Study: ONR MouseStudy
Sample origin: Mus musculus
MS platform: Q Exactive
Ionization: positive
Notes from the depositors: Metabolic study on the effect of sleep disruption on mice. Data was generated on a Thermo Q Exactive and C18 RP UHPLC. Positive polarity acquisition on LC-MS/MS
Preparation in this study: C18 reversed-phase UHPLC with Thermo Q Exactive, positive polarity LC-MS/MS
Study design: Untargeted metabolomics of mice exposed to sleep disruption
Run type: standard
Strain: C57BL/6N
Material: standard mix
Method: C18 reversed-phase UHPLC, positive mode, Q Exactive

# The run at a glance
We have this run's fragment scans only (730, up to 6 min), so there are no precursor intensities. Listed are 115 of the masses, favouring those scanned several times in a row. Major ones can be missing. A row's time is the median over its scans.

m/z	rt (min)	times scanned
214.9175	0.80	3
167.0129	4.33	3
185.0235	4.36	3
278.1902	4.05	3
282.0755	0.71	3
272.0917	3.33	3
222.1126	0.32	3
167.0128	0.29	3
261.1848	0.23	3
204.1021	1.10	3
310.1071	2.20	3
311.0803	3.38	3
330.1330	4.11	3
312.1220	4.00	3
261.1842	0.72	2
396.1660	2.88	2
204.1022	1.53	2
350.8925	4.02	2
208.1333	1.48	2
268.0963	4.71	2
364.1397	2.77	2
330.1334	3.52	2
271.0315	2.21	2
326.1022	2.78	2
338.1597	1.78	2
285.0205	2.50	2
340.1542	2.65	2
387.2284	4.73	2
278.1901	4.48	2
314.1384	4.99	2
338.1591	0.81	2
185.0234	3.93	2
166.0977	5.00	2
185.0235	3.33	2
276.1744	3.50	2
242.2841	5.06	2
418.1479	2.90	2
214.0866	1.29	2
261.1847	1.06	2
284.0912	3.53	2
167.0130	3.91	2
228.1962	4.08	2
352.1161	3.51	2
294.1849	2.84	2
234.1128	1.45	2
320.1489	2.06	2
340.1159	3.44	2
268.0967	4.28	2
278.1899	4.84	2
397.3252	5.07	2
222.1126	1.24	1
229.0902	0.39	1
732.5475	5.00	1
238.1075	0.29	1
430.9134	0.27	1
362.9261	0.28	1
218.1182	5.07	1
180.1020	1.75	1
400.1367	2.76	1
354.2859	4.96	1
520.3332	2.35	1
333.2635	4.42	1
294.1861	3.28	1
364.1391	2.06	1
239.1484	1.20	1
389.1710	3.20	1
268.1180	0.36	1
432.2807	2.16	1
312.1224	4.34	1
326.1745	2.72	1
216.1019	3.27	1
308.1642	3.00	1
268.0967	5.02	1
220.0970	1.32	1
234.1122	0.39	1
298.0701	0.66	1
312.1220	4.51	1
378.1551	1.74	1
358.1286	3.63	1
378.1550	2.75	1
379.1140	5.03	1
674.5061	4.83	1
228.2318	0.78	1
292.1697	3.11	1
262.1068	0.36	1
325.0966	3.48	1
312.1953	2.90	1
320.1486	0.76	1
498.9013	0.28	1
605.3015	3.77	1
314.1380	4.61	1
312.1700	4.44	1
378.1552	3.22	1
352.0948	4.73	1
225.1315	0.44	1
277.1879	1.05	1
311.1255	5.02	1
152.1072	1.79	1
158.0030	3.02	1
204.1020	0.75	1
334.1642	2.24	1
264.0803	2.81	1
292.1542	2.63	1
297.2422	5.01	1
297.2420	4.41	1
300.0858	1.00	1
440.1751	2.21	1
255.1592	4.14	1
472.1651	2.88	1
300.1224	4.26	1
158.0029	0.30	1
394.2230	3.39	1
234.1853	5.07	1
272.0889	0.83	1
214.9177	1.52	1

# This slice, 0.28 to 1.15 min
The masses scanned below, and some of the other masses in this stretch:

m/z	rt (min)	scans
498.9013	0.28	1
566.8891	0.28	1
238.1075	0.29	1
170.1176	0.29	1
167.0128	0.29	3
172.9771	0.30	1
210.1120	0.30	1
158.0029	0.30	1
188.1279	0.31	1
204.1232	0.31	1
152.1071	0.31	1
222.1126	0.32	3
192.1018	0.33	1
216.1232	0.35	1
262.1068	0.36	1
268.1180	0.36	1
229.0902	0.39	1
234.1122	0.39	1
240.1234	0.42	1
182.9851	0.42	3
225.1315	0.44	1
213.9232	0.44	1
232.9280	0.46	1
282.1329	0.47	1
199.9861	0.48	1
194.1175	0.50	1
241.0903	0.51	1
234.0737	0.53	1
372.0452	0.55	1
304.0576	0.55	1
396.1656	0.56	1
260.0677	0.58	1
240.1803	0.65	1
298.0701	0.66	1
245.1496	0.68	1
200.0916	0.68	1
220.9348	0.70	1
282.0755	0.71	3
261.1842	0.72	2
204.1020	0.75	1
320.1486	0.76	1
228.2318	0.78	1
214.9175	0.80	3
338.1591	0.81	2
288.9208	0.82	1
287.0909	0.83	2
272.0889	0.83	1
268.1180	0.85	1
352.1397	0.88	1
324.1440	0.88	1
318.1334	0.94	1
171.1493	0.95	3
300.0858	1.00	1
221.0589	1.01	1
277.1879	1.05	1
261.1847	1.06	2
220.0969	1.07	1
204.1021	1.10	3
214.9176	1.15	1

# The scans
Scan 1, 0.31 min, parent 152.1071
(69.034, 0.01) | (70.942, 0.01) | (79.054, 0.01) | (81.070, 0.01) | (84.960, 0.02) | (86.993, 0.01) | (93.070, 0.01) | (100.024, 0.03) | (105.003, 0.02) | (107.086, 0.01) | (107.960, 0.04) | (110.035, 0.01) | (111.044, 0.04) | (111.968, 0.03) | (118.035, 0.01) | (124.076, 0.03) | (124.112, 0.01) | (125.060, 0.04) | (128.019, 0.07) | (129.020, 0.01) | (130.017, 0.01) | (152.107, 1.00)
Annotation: Best ion formula, uncertain: C9H14NO+. Another ion of the same compound would help confirm this.

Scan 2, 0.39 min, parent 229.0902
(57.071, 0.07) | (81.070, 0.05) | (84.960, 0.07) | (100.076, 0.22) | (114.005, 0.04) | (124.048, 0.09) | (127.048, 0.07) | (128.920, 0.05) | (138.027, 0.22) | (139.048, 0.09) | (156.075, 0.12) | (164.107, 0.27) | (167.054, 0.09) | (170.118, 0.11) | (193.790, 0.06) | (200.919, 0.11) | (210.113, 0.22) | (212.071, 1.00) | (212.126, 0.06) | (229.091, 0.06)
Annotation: Losses from the precursor: C3H9NO2 to 138.027. By mass alone: 57.071 C4H9+. No formula scored well. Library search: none.

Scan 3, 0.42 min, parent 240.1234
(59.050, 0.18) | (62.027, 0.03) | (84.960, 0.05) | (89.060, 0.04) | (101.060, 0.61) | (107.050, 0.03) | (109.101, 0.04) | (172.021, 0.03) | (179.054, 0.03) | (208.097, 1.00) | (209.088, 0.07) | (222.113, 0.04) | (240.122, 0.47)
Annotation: Composition C12H18NO4+; not identified further. This scan alone may not settle the call. Estimated probability 0.93.
Annotated peaks:
59.050 C3H7O+ (loss of C9H11NO3)
89.060 C4H9O2+ (loss of C8H9NO2)
101.060 C5H9O2+ (loss of C7H9NO2)
208.097 C11H14NO3+ (loss of CH4O)
240.122 precursor

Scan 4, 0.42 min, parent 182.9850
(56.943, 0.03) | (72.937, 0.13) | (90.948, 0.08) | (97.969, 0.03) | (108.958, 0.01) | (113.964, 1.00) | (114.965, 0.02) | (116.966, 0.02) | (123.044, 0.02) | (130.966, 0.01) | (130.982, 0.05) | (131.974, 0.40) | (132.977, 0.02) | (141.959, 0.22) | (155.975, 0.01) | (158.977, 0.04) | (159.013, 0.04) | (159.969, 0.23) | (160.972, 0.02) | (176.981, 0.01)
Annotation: Likely inorganic or metal-containing ion. Estimated probability 0.80.

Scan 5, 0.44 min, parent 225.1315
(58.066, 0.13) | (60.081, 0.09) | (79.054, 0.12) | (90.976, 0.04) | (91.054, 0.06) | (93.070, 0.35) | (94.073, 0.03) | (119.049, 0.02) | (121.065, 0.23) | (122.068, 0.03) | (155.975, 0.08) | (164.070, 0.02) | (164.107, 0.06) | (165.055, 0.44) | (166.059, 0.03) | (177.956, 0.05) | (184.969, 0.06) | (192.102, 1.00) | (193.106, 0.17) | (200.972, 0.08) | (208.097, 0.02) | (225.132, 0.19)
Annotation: Composition C12H18NO3+; not identified further. What was isolated is the M+1 isotope of that ion. Estimated probability 0.91.

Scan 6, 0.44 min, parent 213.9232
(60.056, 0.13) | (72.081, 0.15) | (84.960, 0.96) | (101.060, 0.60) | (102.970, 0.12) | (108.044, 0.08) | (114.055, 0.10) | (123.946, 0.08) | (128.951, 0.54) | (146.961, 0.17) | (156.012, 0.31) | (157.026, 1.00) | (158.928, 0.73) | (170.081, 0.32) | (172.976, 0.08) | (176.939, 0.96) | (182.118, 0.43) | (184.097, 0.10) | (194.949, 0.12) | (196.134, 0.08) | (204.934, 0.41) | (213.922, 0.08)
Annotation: Likely inorganic or metal-containing ion. This scan alone may not settle the call. Estimated probability 0.78.

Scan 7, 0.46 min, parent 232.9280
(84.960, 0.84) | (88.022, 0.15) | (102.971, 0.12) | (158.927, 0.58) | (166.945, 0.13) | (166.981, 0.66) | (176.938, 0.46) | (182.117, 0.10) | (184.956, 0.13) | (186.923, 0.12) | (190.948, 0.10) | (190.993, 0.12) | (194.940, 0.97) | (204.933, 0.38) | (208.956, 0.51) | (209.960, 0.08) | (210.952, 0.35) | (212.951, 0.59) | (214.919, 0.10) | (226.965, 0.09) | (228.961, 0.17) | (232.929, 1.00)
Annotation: Likely inorganic or metal-containing ion. Estimated probability 0.80.

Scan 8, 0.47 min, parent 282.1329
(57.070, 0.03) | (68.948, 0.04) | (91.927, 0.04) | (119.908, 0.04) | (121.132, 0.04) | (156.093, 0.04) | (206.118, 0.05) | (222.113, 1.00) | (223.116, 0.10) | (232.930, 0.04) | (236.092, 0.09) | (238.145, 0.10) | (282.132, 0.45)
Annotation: Ion C14H20NO5+, likely [M+H]+ of C14H19NO5; structure open. Estimated probability 0.78.
Annotated peaks:
206.118 C12H16NO2+ (loss of C2H4O3)
222.113 C12H16NO3+ (loss of C2H4O2)
236.092 C12H14NO4+ (loss of C2H6O)
238.145 C13H20NO3+ (loss of CO2)
282.132 precursor
Possible structures for C14H19NO5 [M+H]+ (probability):
CCN(C)c1ccc(C(O)(C(=O)OC)C(=O)OC)cc1 (27%)
none of these (73%)

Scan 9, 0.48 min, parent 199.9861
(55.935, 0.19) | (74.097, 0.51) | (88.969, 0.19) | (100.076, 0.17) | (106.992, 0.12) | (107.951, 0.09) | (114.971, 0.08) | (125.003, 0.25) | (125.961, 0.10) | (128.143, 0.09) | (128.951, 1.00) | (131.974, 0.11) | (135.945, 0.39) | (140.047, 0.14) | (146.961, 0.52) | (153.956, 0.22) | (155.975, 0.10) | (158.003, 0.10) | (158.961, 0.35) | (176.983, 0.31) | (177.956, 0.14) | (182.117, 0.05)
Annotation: Likely inorganic or metal-containing ion. Estimated probability 0.80.

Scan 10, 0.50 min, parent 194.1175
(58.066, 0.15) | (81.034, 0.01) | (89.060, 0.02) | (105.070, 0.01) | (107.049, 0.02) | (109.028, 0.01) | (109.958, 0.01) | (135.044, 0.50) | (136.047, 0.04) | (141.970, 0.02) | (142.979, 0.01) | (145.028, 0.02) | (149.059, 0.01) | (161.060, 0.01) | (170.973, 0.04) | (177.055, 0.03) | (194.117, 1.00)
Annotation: [M]+ of C11H16NO2; a weak lead is (4-carboxyphenyl)methyl-trimethylazanium, C[N+](C)(C)Cc1ccc(C(=O)O)cc1 or something close to it. Estimated probability 0.52.
Annotated peaks:
58.066 C3H8N+ (loss of C8H8O2)
135.044 C8H7O2+ (loss of C3H9N)
194.117 precursor
Possible structures for C11H16NO2 [M]+ (probability):
(4-carboxyphenyl)methyl-trimethylazanium, C[N+](C)(C)Cc1ccc(C(=O)O)cc1 (34%)
(3-carboxyphenyl)methyl-trimethylazanium, C[N+](C)(C)Cc1cccc(C(=O)O)c1 (6%)
none of these (60%)

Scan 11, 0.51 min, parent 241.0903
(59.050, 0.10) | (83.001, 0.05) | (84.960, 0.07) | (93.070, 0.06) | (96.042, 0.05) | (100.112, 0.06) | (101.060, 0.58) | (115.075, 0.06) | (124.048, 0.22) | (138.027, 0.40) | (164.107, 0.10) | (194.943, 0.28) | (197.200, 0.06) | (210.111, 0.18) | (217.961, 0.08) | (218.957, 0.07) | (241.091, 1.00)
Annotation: By mass alone: 93.070 C7H9+, 59.050 C3H7O+. No formula scored well. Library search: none.

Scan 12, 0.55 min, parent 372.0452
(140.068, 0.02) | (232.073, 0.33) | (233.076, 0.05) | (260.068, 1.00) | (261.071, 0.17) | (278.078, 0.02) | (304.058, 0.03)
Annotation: Formula candidates: C10H19N3O6PS2+ 0.14. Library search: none.

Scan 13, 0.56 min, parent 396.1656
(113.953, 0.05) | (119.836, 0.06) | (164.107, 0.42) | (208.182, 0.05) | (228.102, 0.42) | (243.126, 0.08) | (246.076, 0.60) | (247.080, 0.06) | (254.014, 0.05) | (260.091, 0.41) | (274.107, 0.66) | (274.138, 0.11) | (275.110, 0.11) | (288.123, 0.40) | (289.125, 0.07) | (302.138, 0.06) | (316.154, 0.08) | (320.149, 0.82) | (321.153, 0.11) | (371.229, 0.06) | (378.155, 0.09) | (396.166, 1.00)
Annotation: Best ion formula, uncertain: C19H26NO8+. Estimated probability 0.65.
Annotated peaks:
164.107 C10H14NO+
228.102 C14H14NO2+ (loss of C5H12O6)
246.076 C13H12NO4+ (loss of C6H14O4)
260.091 C14H14NO4+ (loss of C5H12O4)
274.107 C15H16NO4+ (loss of C4H10O4)
288.123 C16H18NO4+ (loss of C3H8O4)
302.138 C17H20NO4+ (loss of C2H6O4)
316.154 C18H22NO4+ (loss of CH4O4)
320.149 C17H22NO5+ (loss of C2H4O3)
378.155 C19H24NO7+ (loss of H2O)
396.166 precursor

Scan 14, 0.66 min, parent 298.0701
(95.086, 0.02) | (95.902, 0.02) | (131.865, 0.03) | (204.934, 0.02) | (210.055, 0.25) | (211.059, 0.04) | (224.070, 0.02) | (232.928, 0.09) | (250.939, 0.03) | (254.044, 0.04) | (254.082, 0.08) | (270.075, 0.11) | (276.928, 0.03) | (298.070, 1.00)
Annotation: Losses from the precursor: CO to 270.075, CO2 to 254.082. By mass alone: 95.086 C7H11+. No formula scored well. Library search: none.

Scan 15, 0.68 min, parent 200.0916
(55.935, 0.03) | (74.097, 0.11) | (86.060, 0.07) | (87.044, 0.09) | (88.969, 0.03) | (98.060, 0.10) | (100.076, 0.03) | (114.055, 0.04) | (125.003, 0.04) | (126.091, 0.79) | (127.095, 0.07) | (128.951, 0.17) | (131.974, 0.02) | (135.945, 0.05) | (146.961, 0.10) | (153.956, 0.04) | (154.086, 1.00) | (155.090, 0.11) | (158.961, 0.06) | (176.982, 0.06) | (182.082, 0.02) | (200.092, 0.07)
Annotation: Ion C9H14NO4+, likely [M+H]+ of C9H13NO4; structure open. Estimated probability 0.75.
Annotated peaks:
86.060 C4H8NO+ (loss of C5H6O3)
87.044 C4H7O2+ (loss of C5H7NO2)
98.060 C5H8NO+ (loss of C4H6O3)
126.091 C7H12NO+ (loss of C2H2O3)
154.086 C8H12NO2+ (loss of CH2O2)
200.092 precursor
Possible structures for C9H13NO4 [M+H]+ (probability):
4-(2,6-dioxopiperidin-1-yl)butanoic acid, O=C(O)CCCN1C(=O)CCCC1=O (13%)
none of these (87%)

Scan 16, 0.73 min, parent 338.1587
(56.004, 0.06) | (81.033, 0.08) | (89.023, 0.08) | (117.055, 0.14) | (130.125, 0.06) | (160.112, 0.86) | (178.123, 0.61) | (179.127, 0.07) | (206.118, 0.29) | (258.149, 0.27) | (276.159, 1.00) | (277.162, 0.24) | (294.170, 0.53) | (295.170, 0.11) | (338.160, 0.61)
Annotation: Ion C17H24NO6+, likely [M+H]+ of C17H23NO6; structure open. Estimated probability 0.73.
Annotated peaks:
81.033 C5H5O+
89.023 C3H5O3+
117.055 C5H9O3+
160.112 C11H14N+ (loss of C6H10O6)
178.123 C11H16NO+ (loss of C6H8O5)
206.118 C12H16NO2+ (loss of C5H8O4)
258.149 C16H20NO2+ (loss of CH4O4)
276.159 C16H22NO3+ (loss of CH2O3)
294.170 C16H24NO4+ (loss of CO2)
338.160 precursor

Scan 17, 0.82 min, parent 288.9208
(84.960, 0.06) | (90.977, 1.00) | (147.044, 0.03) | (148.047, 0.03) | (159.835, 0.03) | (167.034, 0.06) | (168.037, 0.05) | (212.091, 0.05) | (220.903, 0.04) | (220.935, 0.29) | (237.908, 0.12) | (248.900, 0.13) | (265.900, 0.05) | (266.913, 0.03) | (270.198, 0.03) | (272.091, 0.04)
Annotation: Likely inorganic or metal-containing ion. Estimated probability 0.80.

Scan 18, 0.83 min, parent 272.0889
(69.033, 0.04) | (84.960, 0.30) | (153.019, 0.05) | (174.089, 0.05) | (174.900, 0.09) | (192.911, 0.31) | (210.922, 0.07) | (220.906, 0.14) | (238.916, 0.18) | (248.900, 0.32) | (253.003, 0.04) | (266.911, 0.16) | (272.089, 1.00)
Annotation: Likely inorganic or metal-containing ion. Estimated probability 0.80.

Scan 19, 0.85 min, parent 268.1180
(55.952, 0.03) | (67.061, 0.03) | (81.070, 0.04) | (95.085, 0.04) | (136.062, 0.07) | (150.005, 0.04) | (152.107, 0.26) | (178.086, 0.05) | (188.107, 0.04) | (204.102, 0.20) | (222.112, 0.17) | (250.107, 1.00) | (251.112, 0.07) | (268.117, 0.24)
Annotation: Ion C13H18NO5+, likely [M+H]+ of C13H17NO5; structure open. Estimated probability 0.89.
Annotated peaks:
95.085 C7H11+ (loss of C6H7NO5)
152.107 C9H14NO+ (loss of C4H4O4)
178.086 C10H12NO2+ (loss of C3H6O3)
204.102 C12H14NO2+ (loss of CH2O2 + H2O)
222.112 C12H16NO3+ (loss of CH2O2)
250.107 C13H16NO4+ (loss of H2O)
268.117 precursor

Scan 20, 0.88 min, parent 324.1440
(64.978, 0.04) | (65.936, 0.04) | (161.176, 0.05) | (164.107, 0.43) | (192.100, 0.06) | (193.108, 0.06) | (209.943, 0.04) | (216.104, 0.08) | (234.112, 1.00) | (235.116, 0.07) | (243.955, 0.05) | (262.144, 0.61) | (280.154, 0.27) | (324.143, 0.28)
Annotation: Best ion formula, uncertain: C16H22NO6+. Estimated probability 0.63.
Annotated peaks:
164.107 C10H14NO+ (loss of C6H8O5)
193.108 C8H17O5+ (loss of C8H5NO)
216.104 C13H14NO2+ (loss of C3H8O4)
234.112 C13H16NO3+ (loss of C3H6O3)
262.144 C15H20NO3+ (loss of CH2O3)
280.154 C15H22NO4+ (loss of CO2)
324.143 precursor

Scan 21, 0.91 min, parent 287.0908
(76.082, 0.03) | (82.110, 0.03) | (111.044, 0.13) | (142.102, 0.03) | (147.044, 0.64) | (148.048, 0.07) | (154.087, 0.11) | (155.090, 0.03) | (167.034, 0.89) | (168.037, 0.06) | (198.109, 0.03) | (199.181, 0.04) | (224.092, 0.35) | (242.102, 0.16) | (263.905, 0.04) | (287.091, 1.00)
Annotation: [M+H]+ of C16H14O5; a weak lead is Sakuranetin, COc1cc(O)c2c(c1)OC(c1ccc(O)cc1)CC2=O or something close to it. Estimated probability 0.63. Likely class: Flavonoids.
Annotated peaks:
111.044 C6H7O2+ (loss of C10H8O3)
147.044 C9H7O2+ (loss of C7H8O3)
167.034 C8H7O4+ (loss of C8H8O)
287.091 precursor
Possible structures for C16H14O5 [M+H]+ (probability):
Sakuranetin, COc1cc(O)c2c(c1)OC(c1ccc(O)cc1)CC2=O (34%)
COc1cc(O)c2c(c1)C(=O)CC(c1ccc(O)cc1)O2 (4%)
Poriol, Cc1c(O)cc2c(c1O)C(=O)CC(c1ccc(O)cc1)O2 (4%)
none of these (58%)

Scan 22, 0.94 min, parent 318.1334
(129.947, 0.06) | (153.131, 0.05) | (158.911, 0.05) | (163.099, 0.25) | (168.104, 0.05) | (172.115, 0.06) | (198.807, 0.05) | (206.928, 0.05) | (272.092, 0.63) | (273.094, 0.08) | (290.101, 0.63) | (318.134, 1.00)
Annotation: Ion C17H20NO5+, likely [M+H]+ of C17H19NO5; structure open. Estimated probability 0.84.
Annotated peaks:
163.099 C10H13NO+•
272.092 C15H14NO4+ (loss of C2H6O)
290.101 C15H16NO5+ (loss of C2H4)
318.134 precursor

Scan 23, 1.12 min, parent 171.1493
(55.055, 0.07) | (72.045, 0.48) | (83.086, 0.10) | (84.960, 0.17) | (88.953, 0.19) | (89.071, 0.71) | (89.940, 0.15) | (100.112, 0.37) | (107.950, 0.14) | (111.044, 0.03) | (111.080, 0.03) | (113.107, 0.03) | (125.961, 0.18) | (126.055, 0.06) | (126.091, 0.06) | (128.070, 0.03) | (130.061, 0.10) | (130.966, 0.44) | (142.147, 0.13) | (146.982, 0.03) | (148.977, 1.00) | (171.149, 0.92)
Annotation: Best ion formula, uncertain: C9H19N2O+.

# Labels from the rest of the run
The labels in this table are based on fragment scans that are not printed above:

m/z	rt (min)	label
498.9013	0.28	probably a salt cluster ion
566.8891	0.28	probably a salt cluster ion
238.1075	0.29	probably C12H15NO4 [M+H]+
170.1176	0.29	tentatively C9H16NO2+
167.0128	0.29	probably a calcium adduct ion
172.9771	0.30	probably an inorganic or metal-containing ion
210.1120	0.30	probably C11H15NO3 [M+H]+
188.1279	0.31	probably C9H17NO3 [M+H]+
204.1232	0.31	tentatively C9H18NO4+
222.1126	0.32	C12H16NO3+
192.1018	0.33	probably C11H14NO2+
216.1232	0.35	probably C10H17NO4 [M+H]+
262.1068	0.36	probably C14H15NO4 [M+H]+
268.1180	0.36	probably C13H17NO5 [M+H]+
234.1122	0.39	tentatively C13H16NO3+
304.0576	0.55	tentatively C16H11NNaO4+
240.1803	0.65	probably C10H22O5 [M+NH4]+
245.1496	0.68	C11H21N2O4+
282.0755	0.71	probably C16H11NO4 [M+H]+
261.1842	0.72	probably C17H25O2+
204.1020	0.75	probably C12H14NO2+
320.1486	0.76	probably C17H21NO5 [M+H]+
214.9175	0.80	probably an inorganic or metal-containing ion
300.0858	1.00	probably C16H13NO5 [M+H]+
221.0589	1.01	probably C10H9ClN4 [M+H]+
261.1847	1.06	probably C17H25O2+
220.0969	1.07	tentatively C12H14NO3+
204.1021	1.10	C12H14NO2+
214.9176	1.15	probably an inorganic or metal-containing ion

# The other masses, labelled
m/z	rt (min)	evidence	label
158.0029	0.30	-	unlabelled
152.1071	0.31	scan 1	tentatively C9H14NO+
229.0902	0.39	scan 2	unlabelled
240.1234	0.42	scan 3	probably C12H18NO4+
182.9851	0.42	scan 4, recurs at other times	probably an inorganic or metal-containing ion (perhaps background, or a peak's tail)
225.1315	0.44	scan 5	perhaps an isotope peak of C12H18NO3+
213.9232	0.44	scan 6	probably an inorganic or metal-containing ion
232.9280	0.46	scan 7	probably an inorganic or metal-containing ion
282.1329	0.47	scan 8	probably C14H19NO5 [M+H]+
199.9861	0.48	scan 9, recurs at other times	probably an inorganic or metal-containing ion (perhaps background, or a peak's tail)
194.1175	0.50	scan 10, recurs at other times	tentatively (4-carboxyphenyl)methyl-trimethylazanium or an isomer, C11H16NO2 [M]+, usually a lab contaminant (perhaps background, or a peak's tail)
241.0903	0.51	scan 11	unlabelled
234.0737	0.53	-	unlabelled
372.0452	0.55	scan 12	unlabelled
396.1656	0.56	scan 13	tentatively C19H26NO8+
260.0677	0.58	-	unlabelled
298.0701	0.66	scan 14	unlabelled
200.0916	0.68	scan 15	probably C9H13NO4 [M+H]+
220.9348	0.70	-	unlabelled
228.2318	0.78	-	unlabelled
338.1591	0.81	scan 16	probably C17H23NO6 [M+H]+
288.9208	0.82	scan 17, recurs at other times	probably an inorganic or metal-containing ion (perhaps background, or a peak's tail)
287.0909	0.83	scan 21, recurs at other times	tentatively Sakuranetin or an isomer, C16H14O5 [M+H]+ (perhaps background, or a peak's tail)
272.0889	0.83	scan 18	probably an inorganic or metal-containing ion
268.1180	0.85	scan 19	probably C13H17NO5 [M+H]+
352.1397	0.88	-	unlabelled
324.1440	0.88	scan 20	tentatively C16H22NO6+
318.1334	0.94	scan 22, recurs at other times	probably C17H19NO5 [M+H]+ (perhaps background, or a peak's tail)
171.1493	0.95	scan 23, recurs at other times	tentatively C9H19N2O+ (perhaps background, or a peak's tail)
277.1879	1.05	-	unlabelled